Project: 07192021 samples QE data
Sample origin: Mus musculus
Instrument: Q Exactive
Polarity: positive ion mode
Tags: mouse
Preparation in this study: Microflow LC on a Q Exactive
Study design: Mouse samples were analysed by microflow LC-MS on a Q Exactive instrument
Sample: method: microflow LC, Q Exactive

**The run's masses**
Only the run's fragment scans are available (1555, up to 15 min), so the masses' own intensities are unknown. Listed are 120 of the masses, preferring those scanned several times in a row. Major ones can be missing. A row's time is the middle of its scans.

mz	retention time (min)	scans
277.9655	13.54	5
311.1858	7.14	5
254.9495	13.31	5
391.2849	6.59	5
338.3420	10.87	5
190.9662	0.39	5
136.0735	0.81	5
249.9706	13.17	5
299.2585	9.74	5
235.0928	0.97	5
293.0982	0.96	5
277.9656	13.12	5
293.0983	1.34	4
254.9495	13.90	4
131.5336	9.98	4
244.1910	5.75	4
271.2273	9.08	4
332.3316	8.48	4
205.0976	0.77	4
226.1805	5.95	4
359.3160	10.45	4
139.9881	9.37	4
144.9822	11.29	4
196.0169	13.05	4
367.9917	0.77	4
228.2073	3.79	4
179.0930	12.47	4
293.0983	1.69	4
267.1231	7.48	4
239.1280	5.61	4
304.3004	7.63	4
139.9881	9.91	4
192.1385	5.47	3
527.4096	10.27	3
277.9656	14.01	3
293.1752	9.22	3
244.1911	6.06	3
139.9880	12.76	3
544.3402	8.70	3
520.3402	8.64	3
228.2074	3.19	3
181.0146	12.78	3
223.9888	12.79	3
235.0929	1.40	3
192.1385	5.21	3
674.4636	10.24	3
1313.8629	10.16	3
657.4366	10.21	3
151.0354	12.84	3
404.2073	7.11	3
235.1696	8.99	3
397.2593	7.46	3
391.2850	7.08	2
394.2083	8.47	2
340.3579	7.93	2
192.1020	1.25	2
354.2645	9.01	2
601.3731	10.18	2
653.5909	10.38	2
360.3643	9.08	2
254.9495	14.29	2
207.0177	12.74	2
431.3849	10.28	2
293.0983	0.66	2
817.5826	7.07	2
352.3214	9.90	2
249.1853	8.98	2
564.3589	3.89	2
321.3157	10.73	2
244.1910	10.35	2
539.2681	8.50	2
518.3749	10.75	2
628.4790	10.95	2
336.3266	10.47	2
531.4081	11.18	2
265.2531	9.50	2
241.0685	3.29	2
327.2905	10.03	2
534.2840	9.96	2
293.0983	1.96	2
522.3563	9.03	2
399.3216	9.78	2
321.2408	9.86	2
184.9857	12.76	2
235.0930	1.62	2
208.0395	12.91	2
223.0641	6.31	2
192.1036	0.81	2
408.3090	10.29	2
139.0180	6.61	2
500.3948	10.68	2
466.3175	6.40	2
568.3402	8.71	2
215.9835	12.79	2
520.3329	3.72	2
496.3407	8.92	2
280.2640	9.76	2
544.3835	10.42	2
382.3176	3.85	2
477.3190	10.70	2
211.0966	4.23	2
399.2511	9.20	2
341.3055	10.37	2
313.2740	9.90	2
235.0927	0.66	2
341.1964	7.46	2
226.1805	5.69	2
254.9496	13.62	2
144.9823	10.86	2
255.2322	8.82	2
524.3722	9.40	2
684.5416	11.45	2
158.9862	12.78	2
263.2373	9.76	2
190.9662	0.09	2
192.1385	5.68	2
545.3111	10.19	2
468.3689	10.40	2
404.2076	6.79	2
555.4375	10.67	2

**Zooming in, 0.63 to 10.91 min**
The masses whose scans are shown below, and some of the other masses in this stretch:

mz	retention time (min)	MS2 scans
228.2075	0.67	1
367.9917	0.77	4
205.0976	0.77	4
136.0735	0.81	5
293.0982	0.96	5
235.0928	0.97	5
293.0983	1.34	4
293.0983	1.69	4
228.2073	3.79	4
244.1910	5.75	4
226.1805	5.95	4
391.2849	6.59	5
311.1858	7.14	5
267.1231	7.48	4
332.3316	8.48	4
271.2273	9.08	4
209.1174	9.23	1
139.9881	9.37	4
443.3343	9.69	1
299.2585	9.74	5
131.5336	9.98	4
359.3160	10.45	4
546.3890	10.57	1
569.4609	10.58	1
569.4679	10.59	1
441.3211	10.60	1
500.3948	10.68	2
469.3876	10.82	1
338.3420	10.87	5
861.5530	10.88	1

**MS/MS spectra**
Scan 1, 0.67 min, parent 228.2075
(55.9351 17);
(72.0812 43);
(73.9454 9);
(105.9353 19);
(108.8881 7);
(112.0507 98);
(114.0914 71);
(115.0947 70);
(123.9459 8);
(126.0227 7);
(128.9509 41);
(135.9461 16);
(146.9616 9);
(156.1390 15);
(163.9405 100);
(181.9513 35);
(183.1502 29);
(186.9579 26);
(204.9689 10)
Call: Best ion formula, uncertain: C12H26N3O+. The call may need more than this one scan. Some main peaks are unassigned, so the spectrum may be mixed.

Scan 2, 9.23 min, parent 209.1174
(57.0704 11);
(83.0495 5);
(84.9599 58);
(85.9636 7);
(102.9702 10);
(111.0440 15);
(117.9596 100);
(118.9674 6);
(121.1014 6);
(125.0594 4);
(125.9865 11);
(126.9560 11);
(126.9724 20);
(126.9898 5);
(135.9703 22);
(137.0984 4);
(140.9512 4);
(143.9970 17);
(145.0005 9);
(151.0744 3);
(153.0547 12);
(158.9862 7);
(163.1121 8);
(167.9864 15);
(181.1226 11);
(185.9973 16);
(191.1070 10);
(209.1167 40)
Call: Best ion formula, uncertain: C12H17O3+. Some main peaks are unassigned, so the spectrum may be mixed.

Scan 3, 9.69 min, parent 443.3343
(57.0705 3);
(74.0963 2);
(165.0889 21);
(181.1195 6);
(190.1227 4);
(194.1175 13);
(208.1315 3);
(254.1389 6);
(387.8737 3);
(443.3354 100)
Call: Ion C23H48NaO6+, likely [M+Na]+ of C23H48O6; structure open. Class: Organooxygen compounds. This ion alone may not settle the call.
Assigned peaks: 443.3354 = C23H48NaO6+ (precursor); 181.1195 = C9H18NaO2+; 57.0705 = C4H9+

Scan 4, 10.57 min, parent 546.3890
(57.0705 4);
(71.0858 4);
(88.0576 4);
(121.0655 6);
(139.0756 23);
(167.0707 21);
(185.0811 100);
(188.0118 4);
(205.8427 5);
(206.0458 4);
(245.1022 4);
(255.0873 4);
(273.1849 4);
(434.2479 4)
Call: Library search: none. No confident formula.

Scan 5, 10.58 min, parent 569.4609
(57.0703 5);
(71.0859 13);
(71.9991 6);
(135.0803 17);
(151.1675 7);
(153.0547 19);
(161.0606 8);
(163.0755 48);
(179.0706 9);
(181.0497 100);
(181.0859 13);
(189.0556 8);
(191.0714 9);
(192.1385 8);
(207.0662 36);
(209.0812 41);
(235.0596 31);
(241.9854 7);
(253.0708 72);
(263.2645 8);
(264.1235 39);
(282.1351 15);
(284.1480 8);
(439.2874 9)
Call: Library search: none. No confident formula.

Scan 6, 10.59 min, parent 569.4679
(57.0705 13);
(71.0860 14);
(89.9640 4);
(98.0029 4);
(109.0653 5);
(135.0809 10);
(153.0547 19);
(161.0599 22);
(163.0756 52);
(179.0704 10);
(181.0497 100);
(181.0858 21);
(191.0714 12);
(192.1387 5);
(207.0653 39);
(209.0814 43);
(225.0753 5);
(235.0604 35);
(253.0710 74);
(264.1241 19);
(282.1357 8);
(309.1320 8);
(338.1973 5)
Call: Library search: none. No confident formula.

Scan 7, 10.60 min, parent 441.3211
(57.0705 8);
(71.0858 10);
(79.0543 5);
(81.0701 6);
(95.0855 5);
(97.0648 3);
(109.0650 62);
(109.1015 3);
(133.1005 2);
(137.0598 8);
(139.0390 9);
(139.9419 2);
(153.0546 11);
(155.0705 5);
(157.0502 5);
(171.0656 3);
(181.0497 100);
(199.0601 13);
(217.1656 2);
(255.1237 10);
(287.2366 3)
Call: Best ion formula, uncertain: C25H45O6+.
Ranked candidates for C25H44O6 [M+H]+: 3,4-bis(2-ethylhexoxycarbonyl)cyclohexane-1-carboxylic acid, CCCCC(CC)COC(=O)C1CCC(C(=O)O)CC1C(=O)OCC(CC)CCCC (9%); 3,5-bis(2-ethylhexoxycarbonyl)cyclohexane-1-carboxylic acid, CCCCC(CC)COC(=O)C1CC(C(=O)O)CC(C(=O)OCC(CC)CCCC)C1 (5%); 2,5-bis(2-ethylhexoxycarbonyl)cyclohexane-1-carboxylic acid, CCCCC(CC)COC(=O)C1CCC(C(=O)OCC(CC)CCCC)C(C(=O)O)C1 (5%); CC(C)CCCCCOC(=O)C1CCC(C(=O)O)CC1C(=O)OCCCCCC(C)C (4%); 3,4-bis(octoxycarbonyl)cyclohexane-1-carboxylic acid, CCCCCCCCOC(=O)C1CCC(C(=O)O)CC1C(=O)OCCCCCCCC (3%); something else (74%)
Assigned peaks: 255.1237 = C13H19O5+; 199.0601 = C9H11O5+; 181.0497 = C9H9O4+; 157.0502 = C7H9O4+; 155.0705 = C8H11O3+; 153.0546 = C8H9O3+; 139.0390 = C7H7O3+; 137.0598 = C8H9O2+; 109.0650 = C7H9O+; 95.0855 = C7H11+; 81.0701 = C6H9+; 79.0543 = C6H7+; 71.0858 = C5H11+; 57.0705 = C4H9+

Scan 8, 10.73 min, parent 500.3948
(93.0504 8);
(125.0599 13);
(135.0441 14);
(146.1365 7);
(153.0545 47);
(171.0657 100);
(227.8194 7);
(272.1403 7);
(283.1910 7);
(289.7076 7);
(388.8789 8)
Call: Ion C28H54NO6+, likely [M+NH4]+ of C28H50O6; structure open. Class: Carboxylic acids and derivatives.
Assigned peaks: 283.1910 = C16H27O4+; 171.0657 = C8H11O4+; 153.0545 = C8H9O3+; 135.0441 = C8H7O2+; 125.0599 = C7H9O2+

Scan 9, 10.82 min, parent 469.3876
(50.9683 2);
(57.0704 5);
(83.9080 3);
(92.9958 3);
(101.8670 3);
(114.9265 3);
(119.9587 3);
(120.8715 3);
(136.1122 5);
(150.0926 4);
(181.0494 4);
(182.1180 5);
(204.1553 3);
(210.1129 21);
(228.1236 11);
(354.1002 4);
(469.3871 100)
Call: Ion formula C26H54NaO5+; adduct and structure open. This ion alone may not settle the call.

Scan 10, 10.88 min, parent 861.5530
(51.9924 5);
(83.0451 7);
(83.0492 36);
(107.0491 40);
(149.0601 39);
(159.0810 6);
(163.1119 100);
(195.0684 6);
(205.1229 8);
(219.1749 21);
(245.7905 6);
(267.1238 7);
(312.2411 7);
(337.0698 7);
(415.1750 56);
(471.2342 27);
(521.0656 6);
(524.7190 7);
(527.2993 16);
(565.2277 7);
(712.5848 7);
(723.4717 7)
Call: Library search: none. No confident formula.

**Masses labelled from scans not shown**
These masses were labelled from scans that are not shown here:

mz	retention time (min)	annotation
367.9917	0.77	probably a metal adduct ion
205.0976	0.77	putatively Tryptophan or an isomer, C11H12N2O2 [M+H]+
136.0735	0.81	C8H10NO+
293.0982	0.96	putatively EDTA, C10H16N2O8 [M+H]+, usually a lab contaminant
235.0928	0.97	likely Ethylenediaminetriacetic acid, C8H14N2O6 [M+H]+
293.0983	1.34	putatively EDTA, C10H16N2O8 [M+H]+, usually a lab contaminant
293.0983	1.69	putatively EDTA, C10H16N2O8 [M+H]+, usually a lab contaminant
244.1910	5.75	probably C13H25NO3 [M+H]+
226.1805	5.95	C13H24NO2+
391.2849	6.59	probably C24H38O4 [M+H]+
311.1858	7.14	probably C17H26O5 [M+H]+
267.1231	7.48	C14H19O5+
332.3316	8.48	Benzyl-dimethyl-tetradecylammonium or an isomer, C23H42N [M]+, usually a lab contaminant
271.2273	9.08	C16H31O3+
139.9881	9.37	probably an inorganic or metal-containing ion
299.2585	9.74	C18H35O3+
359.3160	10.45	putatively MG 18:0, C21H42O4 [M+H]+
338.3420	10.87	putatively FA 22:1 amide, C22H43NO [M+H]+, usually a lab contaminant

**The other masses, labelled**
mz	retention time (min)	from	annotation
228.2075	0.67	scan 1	tentatively C12H26N3O+ (the spectrum may be mixed)
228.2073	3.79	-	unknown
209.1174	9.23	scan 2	tentatively C12H17O3+ (the spectrum may be mixed)
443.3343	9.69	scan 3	probably C23H48O6 [M+Na]+
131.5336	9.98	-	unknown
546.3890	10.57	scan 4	unknown
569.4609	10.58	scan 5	unknown
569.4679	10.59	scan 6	unknown
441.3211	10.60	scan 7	tentatively C25H45O6+
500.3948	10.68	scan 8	probably C28H50O6 [M+NH4]+
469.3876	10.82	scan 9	probably C26H54NaO5+
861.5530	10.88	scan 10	unknown